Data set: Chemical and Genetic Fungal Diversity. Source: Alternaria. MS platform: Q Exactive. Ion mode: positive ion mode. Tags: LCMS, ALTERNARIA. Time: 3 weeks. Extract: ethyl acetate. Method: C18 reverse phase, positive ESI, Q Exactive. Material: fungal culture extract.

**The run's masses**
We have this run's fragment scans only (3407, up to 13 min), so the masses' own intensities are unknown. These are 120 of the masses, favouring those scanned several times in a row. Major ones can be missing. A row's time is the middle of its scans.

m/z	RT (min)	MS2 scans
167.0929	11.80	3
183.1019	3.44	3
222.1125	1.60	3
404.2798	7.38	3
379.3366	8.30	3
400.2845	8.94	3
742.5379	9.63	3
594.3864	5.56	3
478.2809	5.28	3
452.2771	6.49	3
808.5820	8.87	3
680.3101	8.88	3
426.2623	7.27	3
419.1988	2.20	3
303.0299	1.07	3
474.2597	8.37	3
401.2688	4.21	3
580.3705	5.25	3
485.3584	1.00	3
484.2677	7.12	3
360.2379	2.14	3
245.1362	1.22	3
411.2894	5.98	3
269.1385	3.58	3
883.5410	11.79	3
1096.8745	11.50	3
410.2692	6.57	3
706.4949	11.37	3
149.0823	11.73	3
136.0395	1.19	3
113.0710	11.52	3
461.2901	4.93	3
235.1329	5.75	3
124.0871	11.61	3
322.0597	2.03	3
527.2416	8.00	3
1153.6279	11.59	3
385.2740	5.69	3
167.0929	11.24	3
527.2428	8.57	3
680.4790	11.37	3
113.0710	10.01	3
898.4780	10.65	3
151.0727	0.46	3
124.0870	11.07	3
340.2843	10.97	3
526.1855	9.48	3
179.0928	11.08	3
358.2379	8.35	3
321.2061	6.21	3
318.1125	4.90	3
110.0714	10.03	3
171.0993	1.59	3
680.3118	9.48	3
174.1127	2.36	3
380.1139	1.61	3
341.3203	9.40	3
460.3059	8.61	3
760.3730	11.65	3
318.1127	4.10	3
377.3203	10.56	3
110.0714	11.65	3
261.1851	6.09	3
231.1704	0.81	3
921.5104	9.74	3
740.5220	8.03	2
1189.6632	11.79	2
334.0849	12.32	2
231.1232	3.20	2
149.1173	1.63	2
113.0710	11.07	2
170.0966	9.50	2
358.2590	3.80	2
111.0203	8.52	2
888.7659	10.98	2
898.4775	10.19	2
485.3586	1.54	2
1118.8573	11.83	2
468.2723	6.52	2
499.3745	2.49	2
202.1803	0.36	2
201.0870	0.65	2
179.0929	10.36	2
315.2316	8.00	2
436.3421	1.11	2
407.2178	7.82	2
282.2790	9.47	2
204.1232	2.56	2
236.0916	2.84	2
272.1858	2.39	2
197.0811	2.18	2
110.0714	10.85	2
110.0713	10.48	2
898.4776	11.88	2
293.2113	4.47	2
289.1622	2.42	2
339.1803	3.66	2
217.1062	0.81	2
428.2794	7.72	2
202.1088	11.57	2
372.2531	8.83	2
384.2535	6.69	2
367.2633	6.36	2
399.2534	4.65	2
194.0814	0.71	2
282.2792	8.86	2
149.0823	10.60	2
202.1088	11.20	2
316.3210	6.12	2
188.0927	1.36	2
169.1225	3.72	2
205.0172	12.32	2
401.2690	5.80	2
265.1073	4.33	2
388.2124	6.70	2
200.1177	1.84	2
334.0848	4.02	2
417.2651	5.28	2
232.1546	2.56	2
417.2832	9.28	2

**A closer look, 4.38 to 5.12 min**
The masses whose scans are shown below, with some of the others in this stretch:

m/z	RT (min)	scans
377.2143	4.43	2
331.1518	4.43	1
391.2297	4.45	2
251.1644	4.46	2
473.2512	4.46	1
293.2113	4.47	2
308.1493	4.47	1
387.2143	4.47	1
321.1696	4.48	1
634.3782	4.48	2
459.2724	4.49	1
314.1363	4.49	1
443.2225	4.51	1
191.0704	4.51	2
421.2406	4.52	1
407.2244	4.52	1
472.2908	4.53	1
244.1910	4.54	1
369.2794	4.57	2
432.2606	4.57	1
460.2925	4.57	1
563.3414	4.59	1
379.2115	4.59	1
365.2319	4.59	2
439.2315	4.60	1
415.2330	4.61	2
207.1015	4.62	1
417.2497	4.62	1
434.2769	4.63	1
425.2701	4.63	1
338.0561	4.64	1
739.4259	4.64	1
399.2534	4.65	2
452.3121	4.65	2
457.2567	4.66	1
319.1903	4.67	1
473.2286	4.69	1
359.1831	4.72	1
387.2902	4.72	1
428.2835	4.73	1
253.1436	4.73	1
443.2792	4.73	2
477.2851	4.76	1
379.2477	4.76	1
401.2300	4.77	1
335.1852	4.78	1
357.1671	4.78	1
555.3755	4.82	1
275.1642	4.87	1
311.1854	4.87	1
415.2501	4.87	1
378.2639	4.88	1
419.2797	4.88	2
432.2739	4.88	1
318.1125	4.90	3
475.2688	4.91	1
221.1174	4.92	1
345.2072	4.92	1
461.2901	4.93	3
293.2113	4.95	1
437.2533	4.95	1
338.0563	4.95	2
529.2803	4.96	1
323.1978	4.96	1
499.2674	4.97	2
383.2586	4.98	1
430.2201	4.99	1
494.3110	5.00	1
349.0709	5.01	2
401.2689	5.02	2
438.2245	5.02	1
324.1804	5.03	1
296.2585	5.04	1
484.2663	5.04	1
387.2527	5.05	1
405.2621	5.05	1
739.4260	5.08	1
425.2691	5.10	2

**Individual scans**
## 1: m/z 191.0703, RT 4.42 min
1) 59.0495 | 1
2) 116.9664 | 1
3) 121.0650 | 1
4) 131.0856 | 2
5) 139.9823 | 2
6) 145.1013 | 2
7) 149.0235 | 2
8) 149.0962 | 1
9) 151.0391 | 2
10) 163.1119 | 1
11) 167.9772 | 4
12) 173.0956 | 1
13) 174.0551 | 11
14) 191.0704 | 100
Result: Composition C11H11O3+; not identified further. Possibly formed in the source.

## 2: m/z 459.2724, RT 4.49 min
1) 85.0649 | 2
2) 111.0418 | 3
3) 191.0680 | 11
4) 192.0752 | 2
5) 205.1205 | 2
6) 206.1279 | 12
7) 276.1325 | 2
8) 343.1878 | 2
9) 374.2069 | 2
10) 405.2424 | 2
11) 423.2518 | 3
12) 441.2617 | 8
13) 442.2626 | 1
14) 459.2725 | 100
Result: Ion C25H40NaO6+, likely [M+Na]+ of C25H40O6; structure open.
Assigned peaks: 85.0649 C5H9O+ | 111.0418 C4H8NaO2+ | 191.0680 C9H12NaO3+ | 205.1205 C11H18NaO2+ | 276.1325 C14H21NaO4+• | 343.1878 C19H28NaO4+ loss of C6H12O2 | 374.2069 C20H31NaO5+• | 441.2617 C25H38NaO5+ loss of H2O | 459.2725 C25H40NaO6+ (precursor)

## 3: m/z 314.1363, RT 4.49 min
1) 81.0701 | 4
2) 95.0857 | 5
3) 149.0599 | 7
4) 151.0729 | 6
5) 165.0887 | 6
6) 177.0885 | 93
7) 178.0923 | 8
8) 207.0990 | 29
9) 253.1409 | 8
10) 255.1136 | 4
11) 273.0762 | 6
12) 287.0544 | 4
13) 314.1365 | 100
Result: Ion formula probably C16H21NNaO4+. This ion alone may not settle the call.
Assigned peaks: 81.0701 C6H9+ | 95.0857 C7H11+ | 149.0599 C9H9O2+ loss of C7H12NNaO2 | 151.0729 C7H12NaO2+ loss of C9H9NO2 | 165.0887 C8H14NaO2+ loss of C8H7NO2 | 177.0885 C9H14NaO2+ loss of C7H7NO2 | 207.0990 C10H16NaO3+ loss of C6H5NO | 314.1365 C16H21NNaO4+ (precursor)

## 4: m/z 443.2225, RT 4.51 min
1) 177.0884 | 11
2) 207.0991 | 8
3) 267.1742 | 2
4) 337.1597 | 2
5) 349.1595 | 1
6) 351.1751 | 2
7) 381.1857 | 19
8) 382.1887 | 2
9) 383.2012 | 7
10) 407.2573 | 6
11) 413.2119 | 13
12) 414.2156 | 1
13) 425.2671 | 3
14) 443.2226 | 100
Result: [M+Na]+ of C16H32N6O7; a weak lead is COCOCN(COC)c1nc(N(COC)COC)nc(N(COC)COC)n1 or something close to it.
Assigned peaks: 337.1597 C12H22N6NaO4+ loss of C4H10O3 | 351.1751 C13H24N6NaO4+ loss of C3H8O3 | 381.1857 C14H26N6NaO5+ loss of C2H6O2 | 383.2012 C14H28N6NaO5+ loss of C2H4O2 | 413.2119 C15H30N6NaO6+ loss of CH2O | 443.2226 C16H32N6NaO7+ (precursor)
Structure candidates for C16H32N6O7 [M+Na]+, most likely first: COCOCN(COC)c1nc(N(COC)COC)nc(N(COC)COC)n1: 0.20 | COCN(COC)c1nc(N(COC)COC)nc(N(COC)COCCO)n1 (in silico): 0.04 | none of these: 0.76

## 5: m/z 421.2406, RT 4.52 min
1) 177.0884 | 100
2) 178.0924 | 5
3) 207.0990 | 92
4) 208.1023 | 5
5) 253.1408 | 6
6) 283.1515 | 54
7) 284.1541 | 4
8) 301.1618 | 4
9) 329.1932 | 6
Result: Elutes with scan 4, and the two masses fit one molecule, C16H32N6O7, as [M+Na]+ there and [M+H]+ here. Likely COCOCN(COC)c1nc(N(COC)COC)nc(N(COC)COC)n1 (C16H32N6O7, [M+H]+). Likely class: Organonitrogen compounds.
Assigned peaks: 177.0884 C7H9N6+ | 207.0990 C8H11N6O+ | 301.1618 C11H21N6O4+ loss of C5H12O3 | 329.1932 C13H25N6O4+ loss of C3H8O3
Structure candidates for C16H32N6O7 [M+H]+, most likely first: COCOCN(COC)c1nc(N(COC)COC)nc(N(COC)COC)n1: 0.76 | none of these: 0.24

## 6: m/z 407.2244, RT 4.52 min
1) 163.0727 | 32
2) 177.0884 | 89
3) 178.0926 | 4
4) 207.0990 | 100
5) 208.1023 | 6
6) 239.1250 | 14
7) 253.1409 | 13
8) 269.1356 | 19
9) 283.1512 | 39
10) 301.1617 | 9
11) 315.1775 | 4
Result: Ion C15H31N6O7+, likely [M+H]+ of C15H30N6O7; structure open.
Assigned peaks: 163.0727 C6H7N6+ | 177.0884 C7H9N6+ | 207.0990 C8H11N6O+ | 301.1617 C11H21N6O4+ loss of C4H10O3 | 315.1775 C12H23N6O4+ loss of C3H8O3
Structure candidates for C15H30N6O7 [M+H]+, most likely first: COCOCN(COC)c1nc(N(CO)COC)nc(N(COC)COC)n1: 0.49 | none of these: 0.51

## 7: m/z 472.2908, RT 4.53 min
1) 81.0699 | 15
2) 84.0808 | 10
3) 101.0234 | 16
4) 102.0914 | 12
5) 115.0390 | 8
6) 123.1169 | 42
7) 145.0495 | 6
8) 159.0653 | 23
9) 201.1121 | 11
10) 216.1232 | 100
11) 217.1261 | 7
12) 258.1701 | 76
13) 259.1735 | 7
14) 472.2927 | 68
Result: Ion formula probably C24H42NO8+. A better scan would help confirm this.
Assigned peaks: 81.0699 C6H9+ | 84.0808 C5H10N+ | 101.0234 C4H5O3+ | 102.0914 C5H12NO+ | 115.0390 C5H7O3+ | 123.1169 C9H15+ | 145.0495 C6H9O4+ | 159.0653 C7H11O4+ | 201.1121 C10H17O4+ | 216.1232 C10H18NO4+ | 258.1701 C13H24NO4+ | 472.2927 C24H42NO8+ (precursor)

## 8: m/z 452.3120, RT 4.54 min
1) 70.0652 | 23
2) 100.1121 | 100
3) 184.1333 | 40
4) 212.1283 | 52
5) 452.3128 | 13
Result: Ion C24H42N3O5+, likely [M+H]+ of C24H41N3O5; structure open. Likely class: Peptidomimetics.
Assigned peaks: 70.0652 C4H8N+ | 100.1121 C6H14N+ | 184.1333 C10H18NO2+ | 212.1283 C11H18NO3+ | 452.3128 C24H42N3O5+ (precursor)

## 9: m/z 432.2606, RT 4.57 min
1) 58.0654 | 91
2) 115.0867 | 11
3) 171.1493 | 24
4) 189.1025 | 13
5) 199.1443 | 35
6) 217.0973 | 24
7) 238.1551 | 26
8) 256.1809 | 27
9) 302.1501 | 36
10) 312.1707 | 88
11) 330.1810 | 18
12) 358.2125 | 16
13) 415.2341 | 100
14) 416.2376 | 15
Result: [M+NH4]+ of C22H30N4O4; a weak lead is Tentoxin, CC(C)CC1NC(=O)C(C)N(C)C(=O)CNC(=O)C(=Cc2ccccc2)N(C)C1=O or something close to it.
Assigned peaks: 58.0654 C3H8N+ | 115.0867 C5H11N2O+ | 171.1493 C9H19N2O+ | 189.1025 C11H13N2O+ | 199.1443 C10H19N2O2+ | 217.0973 C12H13N2O2+ | 238.1551 C12H20N3O2+ loss of C10H14N2O2 | 256.1809 C16H22N3+ loss of C6H12N2O4 | 302.1501 C16H20N3O3+ loss of C6H14N2O | 312.1707 C18H22N3O2+ loss of C4H12N2O2 | 330.1810 C18H24N3O3+ loss of C4H10N2O | 358.2125 C20H28N3O3+ loss of C2H6N2O | 415.2341 C22H31N4O4+ loss of NH3

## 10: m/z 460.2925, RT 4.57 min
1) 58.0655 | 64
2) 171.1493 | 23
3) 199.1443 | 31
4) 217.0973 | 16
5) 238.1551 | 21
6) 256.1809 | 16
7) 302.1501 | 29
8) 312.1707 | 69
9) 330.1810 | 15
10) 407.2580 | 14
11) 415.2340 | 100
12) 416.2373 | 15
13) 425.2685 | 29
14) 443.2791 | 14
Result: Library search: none. No confident formula. Neutral losses: C2H7N to 415.2340. By mass alone: 171.1493 C9H19N2O+, 58.0655 C3H8N+.

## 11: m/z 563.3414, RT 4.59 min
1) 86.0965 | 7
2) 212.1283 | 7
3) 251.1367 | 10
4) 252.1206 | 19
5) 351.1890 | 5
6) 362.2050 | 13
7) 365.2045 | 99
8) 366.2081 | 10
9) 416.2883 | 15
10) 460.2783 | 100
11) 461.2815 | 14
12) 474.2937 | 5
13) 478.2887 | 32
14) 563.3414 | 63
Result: Ion C27H48N4NaO7+, likely [M+Na]+ of C27H48N4O7; structure open.
Assigned peaks: 86.0965 C5H12N+ | 212.1283 C11H18NO3+ | 251.1367 C11H20N2NaO3+ | 252.1206 C11H19NNaO4+ | 362.2050 C17H29N3NaO4+ | 416.2883 C22H39N3NaO3+ loss of C5H9NO4 | 460.2783 C23H39N3NaO5+ loss of C4H9NO2 | 474.2937 C24H41N3NaO5+ loss of C3H7NO2 | 478.2887 C23H41N3NaO6+ loss of C4H7NO | 563.3414 C27H48N4NaO7+ (precursor)

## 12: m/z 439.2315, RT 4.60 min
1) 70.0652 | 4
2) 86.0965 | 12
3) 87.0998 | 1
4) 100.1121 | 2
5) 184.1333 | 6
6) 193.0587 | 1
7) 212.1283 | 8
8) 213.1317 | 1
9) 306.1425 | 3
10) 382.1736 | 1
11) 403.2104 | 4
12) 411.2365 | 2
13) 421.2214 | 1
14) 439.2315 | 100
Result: Ion formula probably C22H32N4NaO4+.
Assigned peaks: 70.0652 C4H8N+ | 86.0965 C5H12N+ | 100.1121 C6H14N+ | 184.1333 C10H18NO2+ | 193.0587 C7H10N2NaO3+ | 212.1283 C11H18NO3+ | 306.1425 C13H21N3NaO4+ loss of C9H11N | 382.1736 C19H25N3NaO4+ loss of C3H7N | 411.2365 C21H32N4NaO3+ loss of CO | 421.2214 C22H30N4NaO3+ loss of H2O | 439.2315 C22H32N4NaO4+ (precursor)

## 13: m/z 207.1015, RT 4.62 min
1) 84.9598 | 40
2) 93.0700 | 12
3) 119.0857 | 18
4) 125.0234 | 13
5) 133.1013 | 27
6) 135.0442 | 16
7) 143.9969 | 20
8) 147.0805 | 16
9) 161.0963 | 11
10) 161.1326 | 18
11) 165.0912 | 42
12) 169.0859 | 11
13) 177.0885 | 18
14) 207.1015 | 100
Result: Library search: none. No confident formula. Neutral losses: C2H2O to 165.0912, CH2O2 to 161.0963, C2H4O2 to 147.0805, C2H2O3 to 133.1013. By mass alone: 133.1013 C10H13+, 125.0234 C6H5O3+, 119.0857 C9H11+, 93.0700 C7H9+.

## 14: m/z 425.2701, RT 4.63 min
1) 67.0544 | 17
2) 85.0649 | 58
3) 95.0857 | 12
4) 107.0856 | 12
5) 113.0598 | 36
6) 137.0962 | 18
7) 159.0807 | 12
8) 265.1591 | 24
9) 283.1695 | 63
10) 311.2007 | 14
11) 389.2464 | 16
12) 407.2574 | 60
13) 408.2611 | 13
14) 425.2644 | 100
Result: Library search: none. Candidate ion formulas, none certain: C27H37O4+ 0.81. If C27H37O4+: fragments: 407.2574 C27H35O3+, 389.2464 C27H33O2+, 311.2007 C21H27O2+, 283.1695 C19H23O2+, 265.1591 C19H21O+, 159.0807 C11H11O+, 137.0962 C9H13O+, 113.0598 C6H9O2+, 107.0856 C8H11+, 95.0857 C7H11+, 85.0649 C5H9O+, 67.0544 C5H7+.

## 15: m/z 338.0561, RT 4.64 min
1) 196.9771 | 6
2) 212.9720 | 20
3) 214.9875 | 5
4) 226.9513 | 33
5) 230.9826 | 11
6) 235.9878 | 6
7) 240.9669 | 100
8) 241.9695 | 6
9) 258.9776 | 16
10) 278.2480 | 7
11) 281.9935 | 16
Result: Reads as inorganic or metal-containing ion.

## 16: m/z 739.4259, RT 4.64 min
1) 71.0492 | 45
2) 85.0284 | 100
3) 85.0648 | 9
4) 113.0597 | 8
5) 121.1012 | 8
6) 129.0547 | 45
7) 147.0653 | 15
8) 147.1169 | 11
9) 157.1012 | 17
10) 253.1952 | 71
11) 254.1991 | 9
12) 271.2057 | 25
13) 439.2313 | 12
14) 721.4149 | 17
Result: [M+H]+ of C39H62O13; a weak lead is CC1OC(OC2C(OC3CCC4(C)C(=CCC5C4CCC4(C)C5CC5OC6(CCC(CO)CO6)C(C)C54)C3)OC(CO)C(O)C2O)C(O)C(O)C1O or something close to it. Likely class: Steroids and steroid derivatives.
Assigned peaks: 71.0492 C4H7O+ | 85.0284 C4H5O2+ | 85.0648 C5H9O+ | 113.0597 C6H9O2+ | 121.1012 C9H13+ | 129.0547 C6H9O3+ | 147.0653 C6H11O4+ | 147.1169 C11H15+ | 157.1012 C12H13+ | 253.1952 C19H25+ | 271.2057 C19H27O+ | 721.4149 C39H61O12+ loss of H2O

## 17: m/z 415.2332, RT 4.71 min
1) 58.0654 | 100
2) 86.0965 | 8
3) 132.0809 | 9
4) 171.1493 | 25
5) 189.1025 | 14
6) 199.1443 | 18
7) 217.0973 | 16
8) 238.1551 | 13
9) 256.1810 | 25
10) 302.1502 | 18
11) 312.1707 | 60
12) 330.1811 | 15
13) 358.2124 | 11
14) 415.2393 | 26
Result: Comes out with scan 9, and the two masses fit one molecule, C22H30N4O4, as [M+NH4]+ there and [M+H]+ here. Neutral formula C22H30N4O4 ([M+H]+); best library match Tentoxin, SMILES CC(C)CC1NC(=O)C(C)N(C)C(=O)CNC(=O)C(=Cc2ccccc2)N(C)C1=O. A positional isomer or stereoisomer could give the same spectrum. Class: Organic acids and derivatives > Carboxylic acids and derivatives.
Assigned peaks: 58.0654 C3H8N+ | 86.0965 C5H12N+ | 132.0809 C9H10N+ | 171.1493 C9H19N2O+ | 189.1025 C11H13N2O+ | 199.1443 C10H19N2O2+ | 217.0973 C12H13N2O2+ loss of C10H18N2O2 | 238.1551 C12H20N3O2+ loss of C10H11NO2 | 256.1810 C16H22N3+ loss of C6H9NO4 | 302.1502 C16H20N3O3+ loss of C6H11NO | 312.1707 C18H22N3O2+ loss of C4H9NO2 | 330.1811 C18H24N3O3+ loss of C4H7NO | 358.2124 C20H28N3O3+ loss of C2H3NO

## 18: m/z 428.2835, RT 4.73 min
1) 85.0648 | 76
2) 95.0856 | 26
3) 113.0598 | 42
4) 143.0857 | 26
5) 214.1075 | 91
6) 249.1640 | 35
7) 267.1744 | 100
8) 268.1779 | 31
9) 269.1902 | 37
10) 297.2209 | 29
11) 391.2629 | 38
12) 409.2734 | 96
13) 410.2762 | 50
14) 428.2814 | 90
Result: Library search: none. No confident formula. By mass alone: 143.0857 C11H11+, 113.0598 C6H9O2+, 95.0856 C7H11+, 85.0648 C5H9O+.

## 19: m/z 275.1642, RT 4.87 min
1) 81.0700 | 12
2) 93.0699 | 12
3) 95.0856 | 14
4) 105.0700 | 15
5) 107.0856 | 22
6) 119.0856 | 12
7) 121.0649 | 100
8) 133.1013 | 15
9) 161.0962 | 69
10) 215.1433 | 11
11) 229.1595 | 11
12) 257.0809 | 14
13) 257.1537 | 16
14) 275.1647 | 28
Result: Composition C17H23O3+; not identified further.
Assigned peaks: 81.0700 C6H9+ loss of C11H14O3 | 93.0699 C7H9+ loss of C10H14O3 | 95.0856 C7H11+ loss of C10H12O3 | 105.0700 C8H9+ loss of C9H14O3 | 107.0856 C8H11+ loss of C9H12O3 | 119.0856 C9H11+ loss of C8H12O3 | 121.0649 C8H9O+ loss of C9H14O2 | 133.1013 C10H13+ loss of C7H10O3 | 161.0962 C11H13O+ loss of C6H10O2 | 215.1433 C15H19O+ loss of C2H4O2 | 229.1595 C16H21O+ loss of CH2O2 | 257.1537 C17H21O2+ loss of H2O | 275.1647 C17H23O3+ (precursor)

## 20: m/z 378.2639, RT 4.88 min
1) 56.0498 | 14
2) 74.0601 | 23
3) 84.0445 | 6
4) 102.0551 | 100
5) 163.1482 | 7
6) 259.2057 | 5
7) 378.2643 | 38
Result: A weak lead: FA 18:3;O amide of homoserine lactone, C22H35NO4, [M+H]+.
Assigned peaks: 56.0498 C3H6N+ | 74.0601 C3H8NO+ | 84.0445 C4H6NO+ | 102.0551 C4H8NO2+ | 163.1482 C12H19+ | 259.2057 C18H27O+ loss of C4H9NO3 | 378.2643 C22H36NO4+ (precursor)

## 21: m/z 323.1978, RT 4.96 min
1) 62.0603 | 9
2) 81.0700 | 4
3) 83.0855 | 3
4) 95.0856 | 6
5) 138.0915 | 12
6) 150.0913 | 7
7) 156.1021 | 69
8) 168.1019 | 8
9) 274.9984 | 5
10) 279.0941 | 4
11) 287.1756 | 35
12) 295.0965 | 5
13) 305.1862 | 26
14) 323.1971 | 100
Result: Ion formula probably C17H27N2O4+.
Assigned peaks: 62.0603 C2H8NO+ | 81.0700 C6H9+ | 83.0855 C6H11+ | 95.0856 C7H11+ | 138.0915 C8H12NO+ loss of C9H15NO3 | 150.0913 C9H12NO+ loss of C8H15NO3 | 156.1021 C8H14NO2+ loss of C9H13NO2 | 168.1019 C9H14NO2+ loss of C8H13NO2 | 287.1756 C17H23N2O2+ loss of 2 H2O | 305.1862 C17H25N2O3+ loss of H2O | 323.1971 C17H27N2O4+ (precursor)

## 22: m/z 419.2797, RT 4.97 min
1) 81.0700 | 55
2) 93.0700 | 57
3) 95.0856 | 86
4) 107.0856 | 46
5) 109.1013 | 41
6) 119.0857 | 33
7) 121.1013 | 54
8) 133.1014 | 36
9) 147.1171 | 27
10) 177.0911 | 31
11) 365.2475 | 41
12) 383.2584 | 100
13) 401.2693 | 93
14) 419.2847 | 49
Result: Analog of terpestacin (CC1=CCC2(C)C(=O)C(=O)C(=C(C)CO)C2CCC(C)C(O)CCC(C)=CCC1); mass difference +15.9949, +O. Likely C25H38O5, observed as [M+H]+. The link is tentative.
Assigned peaks: 81.0700 C6H9+ | 93.0700 C7H9+ | 95.0856 C7H11+ | 107.0856 C8H11+ | 109.1013 C8H13+ | 119.0857 C9H11+ | 121.1013 C9H13+ | 133.1014 C10H13+ | 147.1171 C11H15+ | 177.0911 C11H13O2+ | 383.2584 C25H35O3+ loss of 2 H2O | 401.2693 C25H37O4+ loss of H2O

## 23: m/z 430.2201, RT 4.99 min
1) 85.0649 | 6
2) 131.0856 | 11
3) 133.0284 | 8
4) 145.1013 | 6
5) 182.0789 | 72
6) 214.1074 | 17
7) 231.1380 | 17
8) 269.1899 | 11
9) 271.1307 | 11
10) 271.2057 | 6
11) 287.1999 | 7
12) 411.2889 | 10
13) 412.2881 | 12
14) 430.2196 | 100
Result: [M+Na]+ of C22H33NO6; a weak lead is Berkedrimane B, CC(=O)NC(C(=O)OC1CCC(C)(C)C2CC=C3C(=O)OCC3(O)C12C)C(C)C or something close to it.
Assigned peaks: 85.0649 C5H9O+ | 131.0856 C10H11+ | 133.0284 C8H5O2+ | 145.1013 C11H13+ | 182.0789 C7H13NNaO3+ | 214.1074 C10H16NO4+ | 231.1380 C15H19O2+ loss of C7H14NNaO4 | 269.1899 C19H25O+ loss of C3H8NNaO5 | 271.1307 C15H20NaO3+ loss of C7H13NO3 | 271.2057 C19H27O+ loss of C3H6NNaO5 | 287.1999 C19H27O2+ loss of C3H6NNaO4 | 430.2196 C22H33NNaO6+ (precursor)
Structure candidates for C22H33NO6 [M+Na]+, most likely first: Berkedrimane B, CC(=O)NC(C(=O)OC1CCC(C)(C)C2CC=C3C(=O)OCC3(O)C12C)C(C)C: 0.19 | Minioluteumide E, CC(=O)NC(C(=O)OC1CC2C(C)(C)CCC(O)C2(C)C2=C1C(=O)OC2)C(C)C: 0.04 | Minioluteumide D, CC(=O)NC(C(=O)OC1CCC(C)(C)C2CC(O)C3=C(COC3=O)C12C)C(C)C: 0.03 | none of these: 0.74

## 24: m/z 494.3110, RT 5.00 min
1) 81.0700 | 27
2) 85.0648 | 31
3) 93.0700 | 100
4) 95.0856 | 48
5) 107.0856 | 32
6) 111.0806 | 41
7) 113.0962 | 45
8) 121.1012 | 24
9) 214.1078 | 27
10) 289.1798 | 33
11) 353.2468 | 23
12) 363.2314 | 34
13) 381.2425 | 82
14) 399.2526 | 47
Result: Composition C27H44NO7+; not identified further.
Assigned peaks: 81.0700 C6H9+ | 85.0648 C5H9O+ | 93.0700 C7H9+ | 95.0856 C7H11+ | 107.0856 C8H11+ | 111.0806 C7H11O+ | 113.0962 C7H13O+ | 121.1012 C9H13+ | 214.1078 C10H16NO4+ | 289.1798 C18H25O3+ | 353.2468 C24H33O2+ | 363.2314 C25H31O2+ | 381.2425 C25H33O3+ | 399.2526 C25H35O4+

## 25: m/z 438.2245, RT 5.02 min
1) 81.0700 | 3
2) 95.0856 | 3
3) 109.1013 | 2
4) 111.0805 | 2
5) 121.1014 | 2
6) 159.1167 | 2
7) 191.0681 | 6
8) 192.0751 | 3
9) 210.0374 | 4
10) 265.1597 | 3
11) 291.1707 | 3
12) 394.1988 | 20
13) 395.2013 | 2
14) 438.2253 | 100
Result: Ion C24H33NNaO5+, likely [M+Na]+ of C24H33NO5; structure open. A better scan would help confirm this.
Assigned peaks: 81.0700 C6H9+ | 95.0856 C7H11+ | 109.1013 C8H13+ | 111.0805 C7H11O+ | 121.1014 C9H13+ | 159.1167 C12H15+ | 191.0681 C9H12NaO3+ | 210.0374 C7H9NNaO5+ | 265.1597 C19H21O+ loss of C5H12NNaO4 | 394.1988 C22H29NNaO4+ loss of C2H4O | 438.2253 C24H33NNaO5+ (precursor)

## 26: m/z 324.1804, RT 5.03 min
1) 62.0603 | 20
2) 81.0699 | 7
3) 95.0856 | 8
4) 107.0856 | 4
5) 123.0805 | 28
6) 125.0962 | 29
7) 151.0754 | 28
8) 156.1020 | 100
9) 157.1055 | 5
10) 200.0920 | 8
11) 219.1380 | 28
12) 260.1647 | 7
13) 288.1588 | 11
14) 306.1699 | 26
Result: Ion C17H26NO5+, likely [M+H]+ of C17H25NO5; structure open.
Assigned peaks: 62.0603 C2H8NO+ | 81.0699 C6H9+ | 95.0856 C7H11+ | 107.0856 C8H11+ | 123.0805 C8H11O+ | 125.0962 C8H13O+ loss of C9H13NO4 | 151.0754 C9H11O2+ loss of C8H15NO3 | 156.1020 C8H14NO2+ loss of C9H12O3 | 200.0920 C9H14NO4+ loss of C8H12O | 219.1380 C14H19O2+ loss of C3H7NO3 | 260.1647 C16H22NO2+ loss of CH2O2 + H2O | 288.1588 C17H22NO3+ loss of 2 H2O | 306.1699 C17H24NO4+ loss of H2O

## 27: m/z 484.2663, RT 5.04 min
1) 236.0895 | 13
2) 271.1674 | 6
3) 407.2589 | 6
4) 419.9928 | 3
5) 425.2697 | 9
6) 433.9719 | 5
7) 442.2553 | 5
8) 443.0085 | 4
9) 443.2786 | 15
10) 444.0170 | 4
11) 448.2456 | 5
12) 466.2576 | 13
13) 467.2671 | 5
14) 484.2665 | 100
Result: Ion formula probably C26H39NNaO6+. A better scan would help confirm this.
Assigned peaks: 236.0895 C10H15NNaO4+ | 271.1674 C16H24NaO2+ | 442.2553 C24H37NNaO5+ loss of C2H2O | 466.2576 C26H37NNaO5+ loss of H2O | 484.2665 C26H39NNaO6+ (precursor)

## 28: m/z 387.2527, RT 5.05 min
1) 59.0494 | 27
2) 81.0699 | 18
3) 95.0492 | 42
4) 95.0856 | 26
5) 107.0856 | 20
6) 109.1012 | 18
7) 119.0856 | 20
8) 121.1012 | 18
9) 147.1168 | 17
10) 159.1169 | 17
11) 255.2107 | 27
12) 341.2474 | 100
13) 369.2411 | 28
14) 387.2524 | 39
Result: Composition C24H35O4+; not identified further.
Assigned peaks: 59.0494 C3H7O+ | 81.0699 C6H9+ | 95.0492 C6H7O+ | 95.0856 C7H11+ | 107.0856 C8H11+ | 109.1012 C8H13+ | 119.0856 C9H11+ | 121.1012 C9H13+ | 147.1168 C11H15+ | 159.1169 C12H15+ | 255.2107 C19H27+ loss of C5H8O4 | 341.2474 C23H33O2+ loss of CH2O2 | 387.2524 C24H35O4+ (precursor)

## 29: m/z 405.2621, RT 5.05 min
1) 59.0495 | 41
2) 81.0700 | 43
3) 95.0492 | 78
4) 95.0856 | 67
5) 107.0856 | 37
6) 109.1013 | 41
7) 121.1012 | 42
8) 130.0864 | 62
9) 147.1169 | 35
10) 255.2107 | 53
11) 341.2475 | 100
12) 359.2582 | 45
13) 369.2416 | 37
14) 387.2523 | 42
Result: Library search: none. No confident formula. Neutral losses: H2O to 387.2523, 2 H2O to 369.2416. By mass alone: 147.1169 C11H15+, 130.0864 C6H12NO2+, 121.1012 C9H13+, 109.1013 C8H13+, 107.0856 C8H11+, 95.0856 C7H11+, 95.0492 C6H7O+, 81.0700 C6H9+, 59.0495 C3H7O+.

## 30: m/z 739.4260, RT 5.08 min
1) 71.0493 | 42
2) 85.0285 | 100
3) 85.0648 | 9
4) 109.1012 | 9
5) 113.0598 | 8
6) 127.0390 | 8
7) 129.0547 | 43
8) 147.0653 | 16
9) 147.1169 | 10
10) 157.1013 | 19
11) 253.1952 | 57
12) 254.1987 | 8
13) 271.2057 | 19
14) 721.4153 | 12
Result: [M+H]+ of C39H62O13; a weak lead is CC1OC(OC2C(OC3CCC4(C)C(=CCC5C4CCC4(C)C5CC5OC6(CCC(CO)CO6)C(C)C54)C3)OC(CO)C(O)C2O)C(O)C(O)C1O or something close to it. Likely class: Steroids and steroid derivatives.
Assigned peaks: 71.0493 C4H7O+ | 85.0285 C4H5O2+ | 85.0648 C5H9O+ | 109.1012 C8H13+ | 113.0598 C6H9O2+ | 127.0390 C6H7O3+ | 129.0547 C6H9O3+ | 147.0653 C6H11O4+ | 147.1169 C11H15+ | 157.1013 C12H13+ | 253.1952 C19H25+ | 271.2057 C19H27O+ | 721.4153 C39H61O12+ loss of H2O

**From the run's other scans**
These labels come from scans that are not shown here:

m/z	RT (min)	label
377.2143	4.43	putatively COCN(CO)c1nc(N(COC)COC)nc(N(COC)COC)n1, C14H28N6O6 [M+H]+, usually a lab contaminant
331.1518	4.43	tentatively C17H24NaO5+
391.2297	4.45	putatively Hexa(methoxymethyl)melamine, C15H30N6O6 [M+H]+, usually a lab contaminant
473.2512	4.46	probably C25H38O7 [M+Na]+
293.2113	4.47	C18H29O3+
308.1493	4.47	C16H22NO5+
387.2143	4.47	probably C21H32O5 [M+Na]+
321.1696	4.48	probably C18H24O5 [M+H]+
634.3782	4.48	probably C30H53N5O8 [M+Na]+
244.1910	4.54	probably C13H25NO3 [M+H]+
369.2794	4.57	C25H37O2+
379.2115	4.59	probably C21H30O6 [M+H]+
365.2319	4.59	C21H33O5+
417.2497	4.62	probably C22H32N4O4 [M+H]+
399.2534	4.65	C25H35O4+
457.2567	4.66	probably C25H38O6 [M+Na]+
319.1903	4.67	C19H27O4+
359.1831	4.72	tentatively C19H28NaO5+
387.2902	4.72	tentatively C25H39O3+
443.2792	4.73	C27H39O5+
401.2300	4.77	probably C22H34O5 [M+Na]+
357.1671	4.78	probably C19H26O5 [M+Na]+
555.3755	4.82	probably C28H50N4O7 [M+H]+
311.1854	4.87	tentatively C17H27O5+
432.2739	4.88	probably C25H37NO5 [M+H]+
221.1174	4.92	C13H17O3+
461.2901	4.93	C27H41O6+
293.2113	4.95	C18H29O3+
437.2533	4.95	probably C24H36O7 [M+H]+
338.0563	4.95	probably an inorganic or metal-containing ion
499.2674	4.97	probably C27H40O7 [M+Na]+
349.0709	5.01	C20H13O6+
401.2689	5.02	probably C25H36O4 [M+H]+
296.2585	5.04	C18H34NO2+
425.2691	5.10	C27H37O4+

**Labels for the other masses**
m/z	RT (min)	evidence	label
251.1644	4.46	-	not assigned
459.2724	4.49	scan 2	probably C25H40O6 [M+Na]+
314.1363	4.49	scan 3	tentatively C16H21NNaO4+
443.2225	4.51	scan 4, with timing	probably [M+Na]+ of the molecule that gives 421.2406 (likely COCOCN(COC)c1nc(N(COC)COC)nc(N(COC)COC)n1), usually a lab contaminant
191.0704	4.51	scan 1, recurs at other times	probably C11H11O3+ (perhaps background, or a peak's tail)
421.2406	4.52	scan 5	likely COCOCN(COC)c1nc(N(COC)COC)nc(N(COC)COC)n1, C16H32N6O7 [M+H]+, usually a lab contaminant
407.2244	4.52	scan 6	probably C15H30N6O7 [M+H]+
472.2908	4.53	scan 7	tentatively C24H42NO8+
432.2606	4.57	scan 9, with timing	probably [M+NH4]+ of the molecule that gives 415.2330 (putatively Tentoxin or an isomer)
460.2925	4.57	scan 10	not assigned
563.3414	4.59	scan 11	probably C27H48N4O7 [M+Na]+
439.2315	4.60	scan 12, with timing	probably [M+Na]+ of the molecule that gives 417.2497 (C22H32N4O4)
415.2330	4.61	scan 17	putatively Tentoxin or an isomer, C22H30N4O4 [M+H]+
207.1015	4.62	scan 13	not assigned
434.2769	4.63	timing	probably [M+NH4]+ of the molecule that gives 417.2497 (C22H32N4O4)
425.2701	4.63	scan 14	not assigned
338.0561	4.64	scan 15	probably an inorganic or metal-containing ion
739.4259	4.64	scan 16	tentatively CC1OC(OC2C(OC3CCC4(C)C(=CCC5C4CCC4(C)C5CC5OC6(CCC(CO)CO6)C(C)C54)C3)OC(CO)C(O)C2O)C(O)C(O)C1O or an isomer, C39H62O13 [M+H]+
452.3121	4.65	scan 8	probably C24H41N3O5 [M+H]+
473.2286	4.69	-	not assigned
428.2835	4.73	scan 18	not assigned
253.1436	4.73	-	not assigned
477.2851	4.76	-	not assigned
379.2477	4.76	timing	probably [M+H]+ of the molecule that gives 401.2300 (C22H34O5)
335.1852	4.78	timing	probably [M+H]+ of the molecule that gives 357.1671 (C19H26O5)
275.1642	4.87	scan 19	C17H23O3+
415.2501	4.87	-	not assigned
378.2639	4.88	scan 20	tentatively FA 18:3;O amide of homoserine lactone, C22H35NO4 [M+H]+
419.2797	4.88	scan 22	probably C25H38O5 [M+H]+
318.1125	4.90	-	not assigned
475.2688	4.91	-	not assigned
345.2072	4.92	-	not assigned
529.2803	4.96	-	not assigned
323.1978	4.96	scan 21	tentatively C17H27N2O4+
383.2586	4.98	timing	probably [M+H-H2O]+ of the molecule that gives 401.2689 (C25H36O4)
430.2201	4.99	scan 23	tentatively Berkedrimane B or an isomer, C22H33NO6 [M+Na]+
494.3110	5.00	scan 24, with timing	probably [M+NH4]+ of the molecule that gives 499.2674 (C27H40O7)
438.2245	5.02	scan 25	probably C24H33NO5 [M+Na]+
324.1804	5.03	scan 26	probably C17H25NO5 [M+H]+
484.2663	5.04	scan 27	tentatively C26H39NNaO6+
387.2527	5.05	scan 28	C24H35O4+
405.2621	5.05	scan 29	not assigned
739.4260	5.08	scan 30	tentatively CC1OC(OC2C(OC3CCC4(C)C(=CCC5C4CCC4(C)C5CC5OC6(CCC(CO)CO6)C(C)C54)C3)OC(CO)C(O)C2O)C(O)C(O)C1O or an isomer, C39H62O13 [M+H]+

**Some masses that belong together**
- At 4.52 min, 2 masses probably come from one molecule, likely COCOCN(COC)c1nc(N(COC)COC)nc(N(COC)COC)n1 (C16H32N6O7), usually a lab contaminant: 421.2406 [M+H]+ and 443.2225 [M+Na]+.
- At 4.61 min, 2 masses probably come from one molecule, putatively Tentoxin or an isomer (C22H30N4O4): 415.2330 [M+H]+ and 432.2606 [M+NH4]+.
- At 4.62 min, 3 masses probably come from one molecule, C22H32N4O4: 417.2497 [M+H]+, 439.2315 [M+Na]+ and 434.2769 [M+NH4]+.
- At 4.77 min, 2 masses probably come from one molecule, C22H34O5: 401.2300 [M+Na]+ and 379.2477 [M+H]+.
- At 4.78 min, 2 masses probably come from one molecule, C19H26O5: 357.1671 [M+Na]+ and 335.1852 [M+H]+.
- At 4.97 min, 2 masses probably come from one molecule, C27H40O7: 499.2674 [M+Na]+ and 494.3110 [M+NH4]+.
- At 5.02 min, 2 masses probably come from one molecule, C25H36O4: 401.2689 [M+H]+ and 383.2586 [M+H-H2O]+.